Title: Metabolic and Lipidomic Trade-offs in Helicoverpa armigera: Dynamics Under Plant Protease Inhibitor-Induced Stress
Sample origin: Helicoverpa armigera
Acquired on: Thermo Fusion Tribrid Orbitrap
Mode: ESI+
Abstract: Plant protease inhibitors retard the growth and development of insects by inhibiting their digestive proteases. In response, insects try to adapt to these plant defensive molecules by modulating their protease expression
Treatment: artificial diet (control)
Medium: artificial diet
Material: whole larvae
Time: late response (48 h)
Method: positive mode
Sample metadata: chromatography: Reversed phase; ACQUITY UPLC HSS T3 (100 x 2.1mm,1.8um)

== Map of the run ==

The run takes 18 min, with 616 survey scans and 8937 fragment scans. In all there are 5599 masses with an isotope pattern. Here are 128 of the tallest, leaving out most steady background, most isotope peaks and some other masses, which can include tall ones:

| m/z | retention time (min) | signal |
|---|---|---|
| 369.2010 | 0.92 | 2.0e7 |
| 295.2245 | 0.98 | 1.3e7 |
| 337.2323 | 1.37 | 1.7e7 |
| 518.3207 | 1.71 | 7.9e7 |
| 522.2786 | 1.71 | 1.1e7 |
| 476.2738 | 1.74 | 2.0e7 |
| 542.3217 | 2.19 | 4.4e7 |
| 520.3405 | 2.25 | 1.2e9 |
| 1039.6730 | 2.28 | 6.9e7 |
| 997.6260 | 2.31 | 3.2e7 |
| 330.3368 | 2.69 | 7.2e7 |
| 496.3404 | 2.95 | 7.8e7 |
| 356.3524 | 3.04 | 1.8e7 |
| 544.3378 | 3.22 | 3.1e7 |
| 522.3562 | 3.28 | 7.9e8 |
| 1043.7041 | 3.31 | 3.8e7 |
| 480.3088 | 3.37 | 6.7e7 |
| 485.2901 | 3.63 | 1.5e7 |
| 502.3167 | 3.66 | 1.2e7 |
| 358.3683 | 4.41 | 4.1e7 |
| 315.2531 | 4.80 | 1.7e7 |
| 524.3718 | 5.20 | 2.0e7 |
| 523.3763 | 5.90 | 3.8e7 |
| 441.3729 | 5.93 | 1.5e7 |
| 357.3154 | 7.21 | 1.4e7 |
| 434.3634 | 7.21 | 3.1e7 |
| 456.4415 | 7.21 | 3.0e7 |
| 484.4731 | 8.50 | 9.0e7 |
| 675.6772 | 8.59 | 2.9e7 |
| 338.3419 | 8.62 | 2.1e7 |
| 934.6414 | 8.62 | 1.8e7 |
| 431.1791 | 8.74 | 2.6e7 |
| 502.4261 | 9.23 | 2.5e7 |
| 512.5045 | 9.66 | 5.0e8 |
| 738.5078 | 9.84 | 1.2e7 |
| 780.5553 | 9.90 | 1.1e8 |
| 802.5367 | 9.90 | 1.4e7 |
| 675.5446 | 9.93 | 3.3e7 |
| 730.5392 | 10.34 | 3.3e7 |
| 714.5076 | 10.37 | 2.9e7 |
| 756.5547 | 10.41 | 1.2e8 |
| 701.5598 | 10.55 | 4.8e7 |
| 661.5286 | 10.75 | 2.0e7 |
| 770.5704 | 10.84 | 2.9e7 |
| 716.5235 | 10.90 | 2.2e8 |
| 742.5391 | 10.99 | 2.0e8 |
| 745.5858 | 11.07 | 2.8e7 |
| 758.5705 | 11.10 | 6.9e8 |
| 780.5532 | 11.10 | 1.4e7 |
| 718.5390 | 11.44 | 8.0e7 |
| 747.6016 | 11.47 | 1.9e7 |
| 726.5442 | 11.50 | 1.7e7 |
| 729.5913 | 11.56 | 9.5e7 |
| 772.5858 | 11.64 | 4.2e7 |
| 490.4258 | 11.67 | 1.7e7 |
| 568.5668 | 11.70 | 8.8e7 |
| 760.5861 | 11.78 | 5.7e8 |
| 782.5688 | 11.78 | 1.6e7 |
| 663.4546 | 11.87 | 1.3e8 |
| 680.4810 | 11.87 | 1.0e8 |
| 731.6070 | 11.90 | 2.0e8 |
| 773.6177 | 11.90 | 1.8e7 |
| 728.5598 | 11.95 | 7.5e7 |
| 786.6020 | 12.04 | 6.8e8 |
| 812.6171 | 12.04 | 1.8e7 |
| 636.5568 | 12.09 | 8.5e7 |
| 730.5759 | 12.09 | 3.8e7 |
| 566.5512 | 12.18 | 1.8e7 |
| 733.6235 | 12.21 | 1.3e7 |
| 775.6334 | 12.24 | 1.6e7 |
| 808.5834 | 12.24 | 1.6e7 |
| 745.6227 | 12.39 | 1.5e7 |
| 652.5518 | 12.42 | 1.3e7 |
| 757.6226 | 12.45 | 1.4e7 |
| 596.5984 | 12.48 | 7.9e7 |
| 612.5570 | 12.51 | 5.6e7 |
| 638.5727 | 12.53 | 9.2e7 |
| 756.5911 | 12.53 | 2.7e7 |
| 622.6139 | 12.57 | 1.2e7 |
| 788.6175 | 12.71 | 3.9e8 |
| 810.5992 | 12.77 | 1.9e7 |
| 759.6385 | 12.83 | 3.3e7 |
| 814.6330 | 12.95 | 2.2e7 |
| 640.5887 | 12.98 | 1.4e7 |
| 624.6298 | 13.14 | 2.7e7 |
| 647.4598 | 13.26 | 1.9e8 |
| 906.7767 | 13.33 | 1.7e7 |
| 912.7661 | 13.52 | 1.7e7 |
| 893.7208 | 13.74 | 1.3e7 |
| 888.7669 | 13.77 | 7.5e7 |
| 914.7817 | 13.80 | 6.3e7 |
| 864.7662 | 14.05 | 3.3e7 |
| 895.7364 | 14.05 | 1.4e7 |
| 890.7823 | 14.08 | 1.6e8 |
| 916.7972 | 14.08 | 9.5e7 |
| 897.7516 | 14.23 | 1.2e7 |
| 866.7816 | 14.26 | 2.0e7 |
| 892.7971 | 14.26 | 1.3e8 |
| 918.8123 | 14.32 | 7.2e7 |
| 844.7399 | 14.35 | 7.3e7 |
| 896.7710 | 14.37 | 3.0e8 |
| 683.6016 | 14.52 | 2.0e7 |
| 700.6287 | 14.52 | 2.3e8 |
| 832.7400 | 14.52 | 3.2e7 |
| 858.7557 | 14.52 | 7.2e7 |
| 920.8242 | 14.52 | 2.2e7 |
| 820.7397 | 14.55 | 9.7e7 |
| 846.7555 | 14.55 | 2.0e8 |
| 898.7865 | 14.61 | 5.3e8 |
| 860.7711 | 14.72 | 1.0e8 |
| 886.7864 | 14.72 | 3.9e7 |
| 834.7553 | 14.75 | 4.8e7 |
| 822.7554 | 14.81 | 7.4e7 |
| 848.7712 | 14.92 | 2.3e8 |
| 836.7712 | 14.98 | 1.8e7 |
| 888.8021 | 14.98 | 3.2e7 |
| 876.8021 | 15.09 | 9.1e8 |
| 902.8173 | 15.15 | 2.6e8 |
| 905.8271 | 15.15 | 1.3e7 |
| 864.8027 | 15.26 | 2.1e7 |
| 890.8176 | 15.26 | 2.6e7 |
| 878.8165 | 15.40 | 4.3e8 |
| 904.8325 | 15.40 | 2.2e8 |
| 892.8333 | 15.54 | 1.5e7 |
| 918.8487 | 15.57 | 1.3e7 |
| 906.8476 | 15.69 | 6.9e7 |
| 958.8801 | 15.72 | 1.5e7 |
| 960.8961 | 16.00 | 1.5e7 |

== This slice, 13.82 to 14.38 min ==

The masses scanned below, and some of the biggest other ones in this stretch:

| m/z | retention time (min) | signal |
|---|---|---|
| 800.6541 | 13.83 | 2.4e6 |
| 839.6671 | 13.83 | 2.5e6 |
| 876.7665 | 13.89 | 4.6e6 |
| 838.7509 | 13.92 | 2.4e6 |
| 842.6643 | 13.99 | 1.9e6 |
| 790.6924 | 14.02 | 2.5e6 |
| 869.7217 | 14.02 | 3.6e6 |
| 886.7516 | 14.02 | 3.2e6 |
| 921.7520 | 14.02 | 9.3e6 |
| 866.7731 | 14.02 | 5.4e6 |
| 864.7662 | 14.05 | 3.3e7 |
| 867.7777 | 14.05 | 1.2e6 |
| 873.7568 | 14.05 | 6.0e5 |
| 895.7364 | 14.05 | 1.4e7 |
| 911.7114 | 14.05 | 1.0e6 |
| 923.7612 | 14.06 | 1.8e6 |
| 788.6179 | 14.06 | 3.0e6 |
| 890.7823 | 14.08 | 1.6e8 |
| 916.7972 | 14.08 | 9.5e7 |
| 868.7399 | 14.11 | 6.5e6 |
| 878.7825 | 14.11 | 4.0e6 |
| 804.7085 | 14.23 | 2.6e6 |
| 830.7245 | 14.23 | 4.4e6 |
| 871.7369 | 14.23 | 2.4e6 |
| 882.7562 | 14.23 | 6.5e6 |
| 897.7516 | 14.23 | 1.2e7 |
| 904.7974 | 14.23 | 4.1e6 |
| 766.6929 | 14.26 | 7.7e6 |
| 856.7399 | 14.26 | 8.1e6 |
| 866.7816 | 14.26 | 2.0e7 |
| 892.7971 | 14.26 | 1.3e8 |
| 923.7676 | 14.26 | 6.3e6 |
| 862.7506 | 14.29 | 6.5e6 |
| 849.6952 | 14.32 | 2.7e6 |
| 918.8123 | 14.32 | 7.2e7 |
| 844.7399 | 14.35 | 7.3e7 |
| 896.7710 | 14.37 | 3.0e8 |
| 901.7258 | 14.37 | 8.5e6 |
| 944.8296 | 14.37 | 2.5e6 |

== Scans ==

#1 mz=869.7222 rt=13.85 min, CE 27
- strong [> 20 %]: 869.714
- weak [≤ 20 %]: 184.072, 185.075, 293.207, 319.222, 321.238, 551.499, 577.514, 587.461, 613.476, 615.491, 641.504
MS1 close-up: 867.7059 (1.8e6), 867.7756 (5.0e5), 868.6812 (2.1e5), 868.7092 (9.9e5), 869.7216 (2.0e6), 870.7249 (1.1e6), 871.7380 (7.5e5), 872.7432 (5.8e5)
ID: Ion formula probably C55H97O7+. This ion alone may not settle the call.

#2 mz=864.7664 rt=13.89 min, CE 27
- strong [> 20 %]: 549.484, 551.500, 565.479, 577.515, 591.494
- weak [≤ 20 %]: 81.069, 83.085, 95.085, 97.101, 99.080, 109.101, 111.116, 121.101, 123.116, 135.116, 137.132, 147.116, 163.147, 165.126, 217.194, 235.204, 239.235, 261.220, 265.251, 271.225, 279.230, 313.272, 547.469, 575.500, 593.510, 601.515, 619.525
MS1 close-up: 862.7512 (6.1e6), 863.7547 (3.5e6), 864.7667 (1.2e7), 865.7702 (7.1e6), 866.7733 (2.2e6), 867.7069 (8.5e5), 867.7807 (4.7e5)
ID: Ion formula probably C53H102NO7+.
Peaks:
81.069 C6H9+
95.085 C7H11+
97.101 C7H13+
109.101 C8H13+
123.116 C9H15+
239.235 C16H31O+
279.230 C18H31O2+
549.484 C35H65O4+
551.500 C35H67O4+
565.479 C35H65O5+
577.515 C37H69O4+
591.494 C37H67O5+
593.510 C37H69O5+
619.525 C39H71O5+

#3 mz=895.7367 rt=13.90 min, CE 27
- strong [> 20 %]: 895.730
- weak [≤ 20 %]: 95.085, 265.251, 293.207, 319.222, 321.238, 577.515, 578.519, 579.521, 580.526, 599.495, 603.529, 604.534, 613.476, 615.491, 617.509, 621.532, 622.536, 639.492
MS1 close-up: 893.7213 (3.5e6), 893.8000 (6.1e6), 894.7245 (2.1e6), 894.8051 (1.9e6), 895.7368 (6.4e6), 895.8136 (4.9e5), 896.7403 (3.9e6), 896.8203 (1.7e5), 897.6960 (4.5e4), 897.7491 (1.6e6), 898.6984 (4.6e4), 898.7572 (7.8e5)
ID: Ion formula probably C55H100NaO7+.
Peaks:
95.085 C7H11+
265.251 C18H33O+
293.207 C16H30NaO3+
319.222 C18H32NaO3+
321.238 C18H34NaO3+
599.495 C37H68NaO4+
613.476 C37H66NaO5+
615.491 C37H68NaO5+
639.492 C39H68NaO5+
895.730 C55H100NaO7+ (precursor)

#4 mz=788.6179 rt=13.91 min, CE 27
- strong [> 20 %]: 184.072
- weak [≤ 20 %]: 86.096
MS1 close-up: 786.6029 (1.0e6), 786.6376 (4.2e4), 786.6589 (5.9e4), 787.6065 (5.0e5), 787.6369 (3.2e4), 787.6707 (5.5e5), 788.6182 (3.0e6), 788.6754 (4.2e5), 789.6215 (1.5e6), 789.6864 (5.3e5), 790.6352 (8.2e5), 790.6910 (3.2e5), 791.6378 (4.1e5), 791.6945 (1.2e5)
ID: phosphatidylcholine; PC 36:1; C44H86NO8P; [M+H]+. Sum composition; the individual chains are not resolved.
Peaks:
184.072 C5H15NO4P+

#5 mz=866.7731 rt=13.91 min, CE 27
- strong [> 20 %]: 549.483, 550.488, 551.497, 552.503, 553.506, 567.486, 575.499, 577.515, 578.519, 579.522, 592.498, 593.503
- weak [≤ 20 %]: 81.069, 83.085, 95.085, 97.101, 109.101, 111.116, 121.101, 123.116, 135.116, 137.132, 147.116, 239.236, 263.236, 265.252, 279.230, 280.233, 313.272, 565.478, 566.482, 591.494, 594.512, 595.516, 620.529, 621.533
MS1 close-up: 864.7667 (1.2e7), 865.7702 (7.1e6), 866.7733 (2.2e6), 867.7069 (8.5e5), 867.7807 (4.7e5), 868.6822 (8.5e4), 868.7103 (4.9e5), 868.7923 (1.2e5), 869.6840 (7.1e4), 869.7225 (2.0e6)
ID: Ion formula C53H102NO7+; adduct and structure open. The selected precursor is its M+2 isotope peak.

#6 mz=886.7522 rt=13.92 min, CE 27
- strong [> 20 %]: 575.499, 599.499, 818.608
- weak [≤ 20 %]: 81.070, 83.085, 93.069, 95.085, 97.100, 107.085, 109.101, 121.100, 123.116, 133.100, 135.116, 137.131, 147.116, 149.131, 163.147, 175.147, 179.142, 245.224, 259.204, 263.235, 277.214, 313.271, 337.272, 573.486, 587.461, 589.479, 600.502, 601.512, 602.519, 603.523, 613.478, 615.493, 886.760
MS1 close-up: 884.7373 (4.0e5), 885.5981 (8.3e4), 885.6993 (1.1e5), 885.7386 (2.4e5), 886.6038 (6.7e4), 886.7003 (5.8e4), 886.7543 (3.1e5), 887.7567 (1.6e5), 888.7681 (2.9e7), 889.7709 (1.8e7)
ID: Ion formula probably C53H101NNaO7+. This ion alone may not settle the call. Estimated probability 0.89.
Peaks:
81.070 C6H9+
83.085 C6H11+
93.069 C7H9+
95.085 C7H11+
109.101 C8H13+
121.100 C9H13+
123.116 C9H15+
135.116 C10H15+
137.131 C10H17+
149.131 C11H17+
263.235 C18H31O+
277.214 C18H29O2+
337.272 C21H37O3+
573.486 C37H65O4+
587.461 C35H64NaO5+
599.499 C37H68NaO4+
601.512 C37H70NaO4+
613.478 C37H66NaO5+

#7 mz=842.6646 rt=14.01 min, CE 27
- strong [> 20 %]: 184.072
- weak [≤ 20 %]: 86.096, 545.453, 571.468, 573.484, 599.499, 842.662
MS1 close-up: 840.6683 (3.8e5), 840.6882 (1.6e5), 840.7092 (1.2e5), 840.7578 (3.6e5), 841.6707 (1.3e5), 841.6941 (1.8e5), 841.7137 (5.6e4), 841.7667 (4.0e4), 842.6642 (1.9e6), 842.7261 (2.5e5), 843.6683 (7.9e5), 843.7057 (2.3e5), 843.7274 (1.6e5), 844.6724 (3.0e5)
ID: Lipid: PC 40:2 (C48H92NO8P, [M+H]+).
Peaks:
184.072 C5H15NO4P+
545.453 C35H61O4+
842.662 C48H93NO8P+ (precursor)

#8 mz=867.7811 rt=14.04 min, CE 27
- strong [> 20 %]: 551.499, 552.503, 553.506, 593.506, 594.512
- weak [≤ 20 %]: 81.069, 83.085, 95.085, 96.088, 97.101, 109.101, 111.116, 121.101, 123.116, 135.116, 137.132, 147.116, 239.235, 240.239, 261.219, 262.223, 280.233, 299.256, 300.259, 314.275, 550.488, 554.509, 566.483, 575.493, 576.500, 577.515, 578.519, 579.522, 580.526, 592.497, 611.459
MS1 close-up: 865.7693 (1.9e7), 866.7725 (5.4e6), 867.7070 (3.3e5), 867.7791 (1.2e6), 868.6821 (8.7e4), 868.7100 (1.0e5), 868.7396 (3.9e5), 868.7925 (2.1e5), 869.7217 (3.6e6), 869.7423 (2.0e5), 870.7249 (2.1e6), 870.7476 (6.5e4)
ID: Ion formula probably C52H103N2O7+. This ion alone may not settle the call.

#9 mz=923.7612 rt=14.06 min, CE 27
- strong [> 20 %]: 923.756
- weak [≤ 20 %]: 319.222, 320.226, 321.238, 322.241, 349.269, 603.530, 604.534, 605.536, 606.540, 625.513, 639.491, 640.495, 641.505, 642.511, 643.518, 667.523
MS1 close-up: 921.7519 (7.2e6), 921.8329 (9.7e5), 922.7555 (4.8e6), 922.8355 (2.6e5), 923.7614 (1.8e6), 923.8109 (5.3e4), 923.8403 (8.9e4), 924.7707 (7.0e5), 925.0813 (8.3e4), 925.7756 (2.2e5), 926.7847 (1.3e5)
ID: Ion formula probably C57H102NaO7+. The selected precursor is its M+2 isotope peak.

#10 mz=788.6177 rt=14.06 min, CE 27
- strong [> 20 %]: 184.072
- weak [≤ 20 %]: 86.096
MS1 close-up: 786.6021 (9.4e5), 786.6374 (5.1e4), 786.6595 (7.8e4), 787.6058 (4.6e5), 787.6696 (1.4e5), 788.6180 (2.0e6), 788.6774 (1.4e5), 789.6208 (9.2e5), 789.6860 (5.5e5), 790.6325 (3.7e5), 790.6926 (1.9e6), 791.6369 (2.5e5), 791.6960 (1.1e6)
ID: Ion C44H87NO8P+, likely [M+H]+ of C44H86NO8P; structure open. Estimated probability 0.99. Class: Glycerophospholipids.
Peaks:
184.072 C5H15NO4P+

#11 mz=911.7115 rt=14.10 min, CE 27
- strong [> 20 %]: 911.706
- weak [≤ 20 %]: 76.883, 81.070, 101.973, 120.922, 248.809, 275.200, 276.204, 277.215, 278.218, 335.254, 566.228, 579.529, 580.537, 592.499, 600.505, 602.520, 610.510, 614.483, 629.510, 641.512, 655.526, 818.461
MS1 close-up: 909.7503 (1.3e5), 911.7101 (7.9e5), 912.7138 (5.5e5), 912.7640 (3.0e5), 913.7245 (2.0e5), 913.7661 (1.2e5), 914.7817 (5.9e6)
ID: Appears at about the same time as scan 3, and the two masses fit one molecule, C55H100O7, as [M+Na]+ there and [M+K]+ here. So this ion is probably C55H100KO7+.

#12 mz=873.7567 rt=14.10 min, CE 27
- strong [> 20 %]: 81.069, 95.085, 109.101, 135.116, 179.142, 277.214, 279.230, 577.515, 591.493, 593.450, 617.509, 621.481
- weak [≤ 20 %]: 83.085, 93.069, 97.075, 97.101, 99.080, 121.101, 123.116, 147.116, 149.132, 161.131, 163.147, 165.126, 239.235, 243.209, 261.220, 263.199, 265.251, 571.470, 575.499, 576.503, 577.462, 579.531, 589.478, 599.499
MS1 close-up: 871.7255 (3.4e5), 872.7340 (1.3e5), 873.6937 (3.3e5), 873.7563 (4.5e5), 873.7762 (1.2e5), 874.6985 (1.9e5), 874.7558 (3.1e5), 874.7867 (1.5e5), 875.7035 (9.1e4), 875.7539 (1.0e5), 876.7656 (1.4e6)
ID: Appears at about the same time as scan 3, and the two masses fit one molecule, C55H100O7, as [M+Na]+ there and [M+H]+ here. Without that clue: Small ions: 165.126 C11H17O+, 163.147 C12H19+, 161.131 C12H17+, 149.132 C11H17+, 147.116 C11H15+, 135.116 C10H15+, 123.116 C9H15+, 121.101 C9H13+, 109.101 C8H13+, 99.080 C6H11O+, 97.101 C7H13+, 97.075 C5H9N2+, 95.085 C7H11+, 93.069 C7H9+, 83.085 C6H11+, 81.069 C6H9+.

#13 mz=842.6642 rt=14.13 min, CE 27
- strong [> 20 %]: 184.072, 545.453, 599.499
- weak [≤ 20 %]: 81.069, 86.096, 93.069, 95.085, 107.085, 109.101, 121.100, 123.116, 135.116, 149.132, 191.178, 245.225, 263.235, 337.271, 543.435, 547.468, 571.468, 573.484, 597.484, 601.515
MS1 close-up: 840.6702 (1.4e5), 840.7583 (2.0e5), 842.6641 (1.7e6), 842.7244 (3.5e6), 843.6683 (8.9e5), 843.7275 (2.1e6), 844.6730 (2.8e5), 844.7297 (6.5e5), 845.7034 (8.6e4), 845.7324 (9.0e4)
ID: Small ions: 121.100 C9H13+, 109.101 C8H13+, 95.085 C7H11+, 81.069 C6H9+. The spectrum may be mixed.

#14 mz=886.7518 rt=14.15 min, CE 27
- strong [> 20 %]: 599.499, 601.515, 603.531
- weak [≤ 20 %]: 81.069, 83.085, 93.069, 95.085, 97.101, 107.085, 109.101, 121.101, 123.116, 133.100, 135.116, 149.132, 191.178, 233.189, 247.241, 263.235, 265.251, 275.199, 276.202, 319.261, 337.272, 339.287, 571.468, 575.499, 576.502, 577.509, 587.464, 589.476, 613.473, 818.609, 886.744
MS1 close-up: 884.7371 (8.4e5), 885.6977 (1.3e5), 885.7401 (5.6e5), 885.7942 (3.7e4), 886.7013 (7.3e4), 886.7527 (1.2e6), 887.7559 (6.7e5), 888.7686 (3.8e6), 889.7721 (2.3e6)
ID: Ion formula C53H101NNaO7+; adduct and structure open. This ion alone may not settle the call. Estimated probability 0.96.
Peaks:
81.069 C6H9+
95.085 C7H11+
109.101 C8H13+
121.101 C9H13+
123.116 C9H15+
135.116 C10H15+
263.235 C18H31O+
265.251 C18H33O+
275.199 C18H27O2+
337.272 C21H37O3+
339.287 C21H39O3+
589.476 C35H66NaO5+
599.499 C37H68NaO4+
886.744 C53H101NNaO7+ (precursor)

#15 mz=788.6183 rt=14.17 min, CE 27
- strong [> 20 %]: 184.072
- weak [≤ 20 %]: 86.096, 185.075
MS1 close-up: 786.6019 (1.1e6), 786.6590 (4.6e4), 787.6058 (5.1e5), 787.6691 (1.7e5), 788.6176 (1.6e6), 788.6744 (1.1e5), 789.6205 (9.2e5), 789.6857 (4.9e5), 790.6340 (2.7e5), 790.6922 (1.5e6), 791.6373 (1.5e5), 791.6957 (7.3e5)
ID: Ion C44H87NO8P+, likely [M+H]+ of C44H86NO8P; structure open. Estimated probability 0.99. Class: Glycerophospholipids.
Peaks:
184.072 C5H15NO4P+

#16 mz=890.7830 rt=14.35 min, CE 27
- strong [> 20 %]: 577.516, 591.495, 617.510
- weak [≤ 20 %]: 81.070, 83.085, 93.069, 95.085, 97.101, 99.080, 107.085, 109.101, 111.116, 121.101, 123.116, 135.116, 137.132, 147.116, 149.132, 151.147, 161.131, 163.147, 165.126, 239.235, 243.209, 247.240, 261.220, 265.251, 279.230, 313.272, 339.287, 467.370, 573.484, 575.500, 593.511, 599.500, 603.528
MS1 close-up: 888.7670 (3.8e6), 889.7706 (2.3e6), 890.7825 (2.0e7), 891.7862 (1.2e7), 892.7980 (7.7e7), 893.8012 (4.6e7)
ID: This mass peaks at the same time as that of scan 3, and the two masses fit one molecule, C55H100O7, as [M+Na]+ there and [M+NH4]+ here. Tentative: TG 52:3;O (C55H100O7, [M+NH4]+). Compound class: triacylglycerol.
Peaks:
81.070 C6H9+
95.085 C7H11+
109.101 C8H13+
121.101 C9H13+
135.116 C10H15+
239.235 C16H31O+
243.209 C18H27+
265.251 C18H33O+
279.230 C18H31O2+
313.272 C19H37O3+
339.287 C21H39O3+
573.484 C37H65O4+
575.500 C37H67O4+
577.516 C37H69O4+
591.495 C37H67O5+
617.510 C39H69O5+

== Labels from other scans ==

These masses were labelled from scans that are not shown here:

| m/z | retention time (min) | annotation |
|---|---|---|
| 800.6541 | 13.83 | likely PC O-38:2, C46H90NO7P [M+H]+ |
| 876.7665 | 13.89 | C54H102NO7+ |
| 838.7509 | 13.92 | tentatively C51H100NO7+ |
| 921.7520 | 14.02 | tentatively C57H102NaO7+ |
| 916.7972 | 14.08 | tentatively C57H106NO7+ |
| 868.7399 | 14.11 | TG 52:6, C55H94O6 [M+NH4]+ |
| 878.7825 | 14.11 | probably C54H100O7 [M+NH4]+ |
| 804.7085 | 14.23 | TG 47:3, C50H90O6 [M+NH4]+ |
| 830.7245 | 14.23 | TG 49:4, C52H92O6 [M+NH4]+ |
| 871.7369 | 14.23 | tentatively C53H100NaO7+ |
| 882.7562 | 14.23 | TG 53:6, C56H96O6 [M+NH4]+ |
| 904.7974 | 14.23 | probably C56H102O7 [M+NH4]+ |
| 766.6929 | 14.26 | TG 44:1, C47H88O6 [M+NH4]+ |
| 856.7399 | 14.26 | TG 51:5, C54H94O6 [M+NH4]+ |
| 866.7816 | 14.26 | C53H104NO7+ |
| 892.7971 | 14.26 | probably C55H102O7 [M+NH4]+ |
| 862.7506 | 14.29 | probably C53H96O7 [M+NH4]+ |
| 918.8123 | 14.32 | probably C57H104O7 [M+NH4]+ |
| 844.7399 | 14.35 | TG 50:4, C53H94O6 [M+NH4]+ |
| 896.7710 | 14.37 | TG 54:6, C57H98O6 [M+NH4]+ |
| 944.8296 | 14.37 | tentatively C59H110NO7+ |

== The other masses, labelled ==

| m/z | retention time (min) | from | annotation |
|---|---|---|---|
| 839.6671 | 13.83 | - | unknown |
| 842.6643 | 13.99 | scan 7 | PC 40:2, C48H92NO8P [M+H]+ |
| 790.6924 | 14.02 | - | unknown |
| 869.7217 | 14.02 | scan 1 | tentatively C55H97O7+ |
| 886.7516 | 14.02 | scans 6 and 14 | tentatively C53H101NNaO7+ |
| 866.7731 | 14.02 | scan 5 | perhaps an isotope peak of C53H102NO7+ |
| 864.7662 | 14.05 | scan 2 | tentatively C53H102NO7+ |
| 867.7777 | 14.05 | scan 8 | tentatively C52H103N2O7+ |
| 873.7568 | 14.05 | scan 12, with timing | probably [M+H]+ of the molecule that gives 890.7823 (tentatively TG 52:3;O or an isomer) |
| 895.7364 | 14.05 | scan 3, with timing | probably [M+Na]+ of the molecule that gives 890.7823 (tentatively TG 52:3;O or an isomer) |
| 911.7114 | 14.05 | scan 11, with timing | probably [M+K]+ of the molecule that gives 890.7823 (tentatively TG 52:3;O or an isomer) |
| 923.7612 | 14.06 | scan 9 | perhaps an isotope peak of C57H102NaO7+ |
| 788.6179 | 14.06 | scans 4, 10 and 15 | PC 36:1, C44H86NO8P [M+H]+ |
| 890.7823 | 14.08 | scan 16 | tentatively TG 52:3;O or an isomer, C55H100O7 [M+NH4]+ |
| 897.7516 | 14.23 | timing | probably [M+Na]+ of the molecule that gives 892.7971 (C55H102O7) |
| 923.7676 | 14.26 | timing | probably [M+Na]+ of the molecule that gives 918.8123 (C57H104O7) |
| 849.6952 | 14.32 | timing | probably [M+Na]+ of the molecule that gives 844.7399 (TG 50:4) |
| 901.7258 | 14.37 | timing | probably [M+Na]+ of the molecule that gives 896.7710 (TG 54:6) |

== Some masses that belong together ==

- At 14.08 min, 4 masses probably come from one molecule, tentatively TG 52:3;O or an isomer (C55H100O7): 890.7823 [M+NH4]+, 873.7568 [M+H]+, 895.7364 [M+Na]+ and 911.7114 [M+K]+.
- At 14.26 min, 2 masses probably come from one molecule, C55H102O7: 892.7971 [M+NH4]+ and 897.7516 [M+Na]+.
- At 14.32 min, 2 masses probably come from one molecule, C57H104O7: 918.8123 [M+NH4]+ and 923.7676 [M+Na]+.
- At 14.35 min, 2 masses probably come from one molecule, TG 50:4 (C53H94O6): 844.7399 [M+NH4]+ and 849.6952 [M+Na]+.
- At 14.37 min, 2 masses probably come from one molecule, TG 54:6 (C57H98O6): 896.7710 [M+NH4]+ and 901.7258 [M+Na]+.